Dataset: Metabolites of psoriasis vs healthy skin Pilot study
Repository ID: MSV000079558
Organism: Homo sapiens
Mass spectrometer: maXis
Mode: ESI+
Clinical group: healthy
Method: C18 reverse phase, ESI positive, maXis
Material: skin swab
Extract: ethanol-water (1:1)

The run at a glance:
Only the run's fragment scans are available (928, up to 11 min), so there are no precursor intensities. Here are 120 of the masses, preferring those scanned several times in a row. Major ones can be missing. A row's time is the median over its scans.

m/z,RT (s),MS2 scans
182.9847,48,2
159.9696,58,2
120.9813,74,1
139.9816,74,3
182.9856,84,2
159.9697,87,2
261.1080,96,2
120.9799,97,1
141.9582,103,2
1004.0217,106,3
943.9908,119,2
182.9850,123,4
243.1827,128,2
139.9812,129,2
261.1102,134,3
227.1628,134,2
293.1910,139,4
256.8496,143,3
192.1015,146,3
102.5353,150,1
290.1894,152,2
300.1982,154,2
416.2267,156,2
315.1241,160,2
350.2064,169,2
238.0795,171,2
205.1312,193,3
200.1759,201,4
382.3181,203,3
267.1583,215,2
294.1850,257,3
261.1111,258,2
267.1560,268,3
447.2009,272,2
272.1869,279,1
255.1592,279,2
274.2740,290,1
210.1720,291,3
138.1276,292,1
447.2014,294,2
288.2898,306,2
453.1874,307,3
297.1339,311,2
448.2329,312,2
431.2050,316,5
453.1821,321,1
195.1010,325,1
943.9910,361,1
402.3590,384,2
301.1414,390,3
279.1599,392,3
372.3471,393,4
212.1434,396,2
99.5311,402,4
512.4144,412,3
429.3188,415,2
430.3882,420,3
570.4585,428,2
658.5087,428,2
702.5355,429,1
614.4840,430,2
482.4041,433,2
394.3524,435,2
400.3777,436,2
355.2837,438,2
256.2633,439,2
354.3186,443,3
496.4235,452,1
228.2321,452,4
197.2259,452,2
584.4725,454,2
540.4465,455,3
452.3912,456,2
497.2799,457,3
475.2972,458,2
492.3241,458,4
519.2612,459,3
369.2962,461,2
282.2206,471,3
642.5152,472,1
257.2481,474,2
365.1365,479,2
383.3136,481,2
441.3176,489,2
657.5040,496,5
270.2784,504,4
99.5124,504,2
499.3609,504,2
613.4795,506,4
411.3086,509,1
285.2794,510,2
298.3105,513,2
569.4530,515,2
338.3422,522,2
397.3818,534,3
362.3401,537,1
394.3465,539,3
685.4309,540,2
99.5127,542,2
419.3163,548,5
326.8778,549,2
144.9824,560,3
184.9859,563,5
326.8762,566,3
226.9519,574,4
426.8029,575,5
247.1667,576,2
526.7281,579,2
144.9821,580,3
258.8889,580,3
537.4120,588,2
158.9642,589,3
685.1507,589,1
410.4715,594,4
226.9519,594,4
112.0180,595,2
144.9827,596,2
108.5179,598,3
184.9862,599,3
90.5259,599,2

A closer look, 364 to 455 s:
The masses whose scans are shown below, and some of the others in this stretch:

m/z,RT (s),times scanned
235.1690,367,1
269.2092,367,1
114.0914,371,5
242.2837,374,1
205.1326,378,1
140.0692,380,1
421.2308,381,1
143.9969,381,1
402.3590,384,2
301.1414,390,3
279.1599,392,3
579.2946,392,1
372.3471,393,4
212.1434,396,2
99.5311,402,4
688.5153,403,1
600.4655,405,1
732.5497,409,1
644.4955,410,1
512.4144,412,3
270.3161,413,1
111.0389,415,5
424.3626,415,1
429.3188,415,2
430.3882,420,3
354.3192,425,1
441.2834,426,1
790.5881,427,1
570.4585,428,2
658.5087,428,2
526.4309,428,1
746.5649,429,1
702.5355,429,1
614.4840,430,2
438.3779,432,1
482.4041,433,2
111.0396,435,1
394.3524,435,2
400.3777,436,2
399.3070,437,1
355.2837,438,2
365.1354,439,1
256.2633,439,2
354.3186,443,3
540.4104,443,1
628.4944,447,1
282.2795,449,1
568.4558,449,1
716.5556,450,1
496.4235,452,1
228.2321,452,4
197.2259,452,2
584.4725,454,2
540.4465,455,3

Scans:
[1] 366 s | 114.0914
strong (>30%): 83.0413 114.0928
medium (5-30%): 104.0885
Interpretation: The ion is C6H12NO+. A better scan would help confirm this.

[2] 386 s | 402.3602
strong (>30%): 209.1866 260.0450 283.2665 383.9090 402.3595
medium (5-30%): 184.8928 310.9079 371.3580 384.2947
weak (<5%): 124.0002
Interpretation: Best ion formula, uncertain: C23H48NO4+. A better scan would help confirm this. Some main peaks are unassigned, so the spectrum may be mixed.

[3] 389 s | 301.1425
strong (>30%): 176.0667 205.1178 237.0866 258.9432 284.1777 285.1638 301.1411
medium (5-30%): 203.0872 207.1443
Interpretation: The ion is C16H22NaO4+. Another ion of the same compound would help confirm this. Some main peaks are unassigned, so the spectrum may be mixed.

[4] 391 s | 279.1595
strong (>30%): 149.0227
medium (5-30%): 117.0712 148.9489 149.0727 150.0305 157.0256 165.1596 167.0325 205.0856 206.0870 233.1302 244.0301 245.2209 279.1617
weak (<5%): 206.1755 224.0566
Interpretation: Tentatively Dibutyl phthalate, CCCCOC(=O)c1ccccc1C(=O)OCCCC or a related isomer (C16H22O4, [M+H]+). Confidence 0.61. Likely class: Benzene and substituted derivatives.
Fragment ions:
- 149.0227 C8H5O3+ (C8H18O lost)
- 150.0305 C8H6O3+•
- 205.0856 C12H13O3+ (C4H10O lost)
- 279.1617 precursor
Possible structures for C16H22O4 [M+H]+ (probability):
- 0.29 Dibutyl phthalate, CCCCOC(=O)c1ccccc1C(=O)OCCCC
- 0.06 Diisobutyl phthalate, CC(C)COC(=O)c1ccccc1C(=O)OCC(C)C
- 0.65 not listed

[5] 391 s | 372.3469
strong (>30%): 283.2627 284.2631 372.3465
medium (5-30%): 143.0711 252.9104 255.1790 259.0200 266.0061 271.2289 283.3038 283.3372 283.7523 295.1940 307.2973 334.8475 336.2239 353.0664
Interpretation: Best ion formula, uncertain: C22H46NO3+. A better scan would help confirm this.

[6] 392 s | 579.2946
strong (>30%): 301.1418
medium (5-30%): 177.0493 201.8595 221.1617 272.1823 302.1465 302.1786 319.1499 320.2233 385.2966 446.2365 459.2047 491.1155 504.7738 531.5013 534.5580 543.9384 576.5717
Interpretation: Comes out with scan 4, and the two masses fit one molecule, C16H22O4, as [M+H]+ there and [2M+Na]+ here. So this ion is probably C32H44NaO8+.

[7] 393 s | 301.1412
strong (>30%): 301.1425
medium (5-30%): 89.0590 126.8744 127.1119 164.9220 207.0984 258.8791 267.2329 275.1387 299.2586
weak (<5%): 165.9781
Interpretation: Appears at about the same time as scan 4, and together they fit one molecule, C16H22O4, as [M+H]+ there and [M+Na]+ here. That would make the ion C16H22NaO4+.

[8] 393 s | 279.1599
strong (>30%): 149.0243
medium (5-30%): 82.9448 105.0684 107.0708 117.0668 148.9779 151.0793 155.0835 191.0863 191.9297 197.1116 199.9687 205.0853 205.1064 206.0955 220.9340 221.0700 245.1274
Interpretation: The ion is C16H23O4+.

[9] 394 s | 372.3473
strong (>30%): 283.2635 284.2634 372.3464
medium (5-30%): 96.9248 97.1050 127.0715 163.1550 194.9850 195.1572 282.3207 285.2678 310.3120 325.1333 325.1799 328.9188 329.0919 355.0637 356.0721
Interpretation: Best ion formula, uncertain: C22H46NO3+. Some main peaks are unassigned, so the spectrum may be mixed.

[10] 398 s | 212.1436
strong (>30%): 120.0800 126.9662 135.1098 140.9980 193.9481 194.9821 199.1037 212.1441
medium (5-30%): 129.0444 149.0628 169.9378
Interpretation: Best ion formula, uncertain: C15H18N+. Some main peaks are unassigned, so the spectrum may be mixed.

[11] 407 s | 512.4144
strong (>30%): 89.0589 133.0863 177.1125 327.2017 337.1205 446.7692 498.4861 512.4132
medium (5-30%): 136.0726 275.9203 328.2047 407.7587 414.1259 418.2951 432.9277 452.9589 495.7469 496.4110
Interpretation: Best ion formula, uncertain: C26H58NO8+. A better scan would help confirm this.

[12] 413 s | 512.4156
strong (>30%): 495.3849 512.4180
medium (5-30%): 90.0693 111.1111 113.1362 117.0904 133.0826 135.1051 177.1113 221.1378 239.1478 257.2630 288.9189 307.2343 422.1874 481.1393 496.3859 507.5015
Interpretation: Best ion formula, uncertain: C26H58NO8+.

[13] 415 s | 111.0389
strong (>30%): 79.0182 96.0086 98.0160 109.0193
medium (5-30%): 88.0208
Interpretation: No annotation.

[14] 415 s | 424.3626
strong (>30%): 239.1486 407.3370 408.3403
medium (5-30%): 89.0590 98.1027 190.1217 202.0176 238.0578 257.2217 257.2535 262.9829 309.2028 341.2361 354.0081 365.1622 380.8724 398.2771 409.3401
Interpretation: Tentatively Laureth-5, CCCCCCCCCCCCOCCOCCOCCOCCOCCO or a related isomer (C22H46O6, [M+NH4]+). Some main peaks are unassigned, so the spectrum may be mixed.

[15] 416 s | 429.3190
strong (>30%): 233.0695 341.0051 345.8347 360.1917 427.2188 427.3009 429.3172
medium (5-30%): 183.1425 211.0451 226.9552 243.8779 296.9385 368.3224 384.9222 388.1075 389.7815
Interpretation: Elutes with scan 14, and together they fit one molecule, C22H46O6, as [M+NH4]+ there and [M+Na]+ here. The ion is then C22H46NaO6+.

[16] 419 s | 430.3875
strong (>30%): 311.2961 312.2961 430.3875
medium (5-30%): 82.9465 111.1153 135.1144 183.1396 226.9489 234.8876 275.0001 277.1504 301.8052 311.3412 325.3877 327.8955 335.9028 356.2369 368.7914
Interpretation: Best ion formula, uncertain: C25H52NO4+. A better scan would help confirm this.

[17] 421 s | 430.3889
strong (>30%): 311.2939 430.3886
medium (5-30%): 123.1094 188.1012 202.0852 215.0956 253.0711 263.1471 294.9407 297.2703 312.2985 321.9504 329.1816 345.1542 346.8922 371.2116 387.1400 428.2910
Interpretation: Best ion formula, uncertain: C25H52NO4+.

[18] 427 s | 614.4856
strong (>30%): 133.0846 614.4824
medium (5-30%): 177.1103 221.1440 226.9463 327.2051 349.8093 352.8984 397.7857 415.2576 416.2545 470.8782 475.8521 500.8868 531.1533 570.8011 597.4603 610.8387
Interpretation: Best ion formula, uncertain: C31H68NO10+. Some main peaks are unassigned, so the spectrum may be mixed.

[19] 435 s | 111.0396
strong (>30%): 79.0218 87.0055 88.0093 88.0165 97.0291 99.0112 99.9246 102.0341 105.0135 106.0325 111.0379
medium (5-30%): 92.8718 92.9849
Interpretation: No confident match or formula.

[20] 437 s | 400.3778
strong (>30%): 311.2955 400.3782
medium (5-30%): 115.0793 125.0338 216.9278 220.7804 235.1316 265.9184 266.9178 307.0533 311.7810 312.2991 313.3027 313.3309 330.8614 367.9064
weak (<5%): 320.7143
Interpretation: Best ion formula, uncertain: C24H50NO3+. A better scan would help confirm this.

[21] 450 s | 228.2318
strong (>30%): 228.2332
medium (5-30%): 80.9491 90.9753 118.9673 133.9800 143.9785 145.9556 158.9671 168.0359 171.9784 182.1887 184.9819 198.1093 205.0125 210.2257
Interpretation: Best ion formula, uncertain: C14H30NO+. A better scan would help confirm this. Some main peaks are unassigned, so the spectrum may be mixed.

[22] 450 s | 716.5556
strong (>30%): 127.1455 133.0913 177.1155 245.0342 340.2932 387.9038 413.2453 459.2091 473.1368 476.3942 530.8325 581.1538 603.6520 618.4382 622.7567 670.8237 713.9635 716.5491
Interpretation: Best ion formula, uncertain: C36H78NO12+. A better scan would help confirm this. Some main peaks are unassigned, so the spectrum may be mixed.

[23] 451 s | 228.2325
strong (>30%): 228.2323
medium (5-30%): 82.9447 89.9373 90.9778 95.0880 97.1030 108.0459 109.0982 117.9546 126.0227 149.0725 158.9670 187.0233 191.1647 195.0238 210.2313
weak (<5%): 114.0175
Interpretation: Best ion formula, uncertain: C14H30NO+. A better scan would help confirm this.

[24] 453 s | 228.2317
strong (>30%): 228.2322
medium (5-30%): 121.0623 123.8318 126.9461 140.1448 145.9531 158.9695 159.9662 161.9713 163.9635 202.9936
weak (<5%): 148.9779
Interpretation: Best ion formula, uncertain: C14H30NO+. A better scan would help confirm this.

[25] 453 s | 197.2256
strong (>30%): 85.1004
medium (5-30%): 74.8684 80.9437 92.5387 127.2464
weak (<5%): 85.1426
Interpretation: The ion is C14H29+. A better scan would help confirm this. Confidence 0.95.
Fragment ions:
- 85.1004 C6H13+ (C8H16 lost)

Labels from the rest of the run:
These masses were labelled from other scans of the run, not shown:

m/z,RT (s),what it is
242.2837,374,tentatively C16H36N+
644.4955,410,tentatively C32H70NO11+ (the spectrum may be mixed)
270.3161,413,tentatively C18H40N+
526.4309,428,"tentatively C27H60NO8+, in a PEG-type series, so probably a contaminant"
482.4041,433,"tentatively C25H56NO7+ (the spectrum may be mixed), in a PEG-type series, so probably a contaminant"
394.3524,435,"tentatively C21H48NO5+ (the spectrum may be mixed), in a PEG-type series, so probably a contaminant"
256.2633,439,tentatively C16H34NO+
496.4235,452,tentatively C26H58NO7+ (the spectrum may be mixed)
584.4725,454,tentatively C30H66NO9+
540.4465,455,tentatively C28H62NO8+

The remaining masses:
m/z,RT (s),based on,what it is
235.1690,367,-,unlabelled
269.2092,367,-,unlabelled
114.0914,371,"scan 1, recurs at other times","probably C6H12NO+ (perhaps background, or a peak's tail)"
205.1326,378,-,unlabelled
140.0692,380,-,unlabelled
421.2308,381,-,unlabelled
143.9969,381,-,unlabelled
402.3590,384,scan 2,tentatively C23H48NO4+ (the spectrum may be mixed)
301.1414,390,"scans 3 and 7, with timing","probably [M+Na]+ of the molecule that gives 279.1599 (tentatively Dibutyl phthalate or an isomer), usually a lab contaminant"
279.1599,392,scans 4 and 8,"tentatively Dibutyl phthalate or an isomer, C16H22O4 [M+H]+, usually a lab contaminant"
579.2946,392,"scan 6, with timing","probably [2M+Na]+ of the molecule that gives 279.1599 (tentatively Dibutyl phthalate or an isomer), usually a lab contaminant"
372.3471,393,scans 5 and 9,tentatively C22H46NO3+
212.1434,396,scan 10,tentatively C15H18N+ (the spectrum may be mixed)
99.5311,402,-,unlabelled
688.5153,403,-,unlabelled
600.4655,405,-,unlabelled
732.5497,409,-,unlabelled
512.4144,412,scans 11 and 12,tentatively C26H58NO8+
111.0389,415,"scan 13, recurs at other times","unlabelled (perhaps background, or a peak's tail)"
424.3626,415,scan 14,"tentatively Laureth-5 or an isomer, C22H46O6 [M+NH4]+ (the spectrum may be mixed), usually a lab contaminant"
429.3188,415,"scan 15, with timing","probably [M+Na]+ of the molecule that gives 424.3626 (tentatively Laureth-5 or an isomer), usually a lab contaminant"
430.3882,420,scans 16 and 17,tentatively C25H52NO4+
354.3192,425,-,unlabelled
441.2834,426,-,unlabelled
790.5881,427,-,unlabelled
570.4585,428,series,"probably a PEG-type polymer or detergent, in a series 44.026 Da apart in neutral mass"
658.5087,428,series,"probably a PEG-type polymer or detergent, in a series 44.026 Da apart in neutral mass"
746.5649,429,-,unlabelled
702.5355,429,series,"probably a PEG-type polymer or detergent, in a series 44.026 Da apart in neutral mass"
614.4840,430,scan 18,"tentatively C31H68NO10+ (the spectrum may be mixed), in a PEG-type series, so probably a contaminant"
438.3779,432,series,"probably a PEG-type polymer or detergent, in a series 44.026 Da apart in neutral mass"
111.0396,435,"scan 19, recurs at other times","unlabelled (perhaps background, or a peak's tail)"
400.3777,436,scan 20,tentatively C24H50NO3+
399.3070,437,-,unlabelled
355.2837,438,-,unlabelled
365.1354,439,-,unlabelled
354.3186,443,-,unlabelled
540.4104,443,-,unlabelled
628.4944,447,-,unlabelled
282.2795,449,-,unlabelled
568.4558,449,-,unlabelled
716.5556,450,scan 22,tentatively C36H78NO12+ (the spectrum may be mixed)
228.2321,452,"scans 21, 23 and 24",tentatively C14H30NO+ (the spectrum may be mixed)
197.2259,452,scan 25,probably C14H29+

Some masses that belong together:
- At 392 s, 3 masses probably come from one molecule, tentatively Dibutyl phthalate or an isomer (C16H22O4), usually a lab contaminant: 279.1599 [M+H]+, 301.1414 [M+Na]+ and 579.2946 [2M+Na]+.
- At 415 s, 2 masses probably come from one molecule, tentatively Laureth-5 or an isomer (C22H46O6), usually a lab contaminant: 424.3626 [M+NH4]+ and 429.3188 [M+Na]+.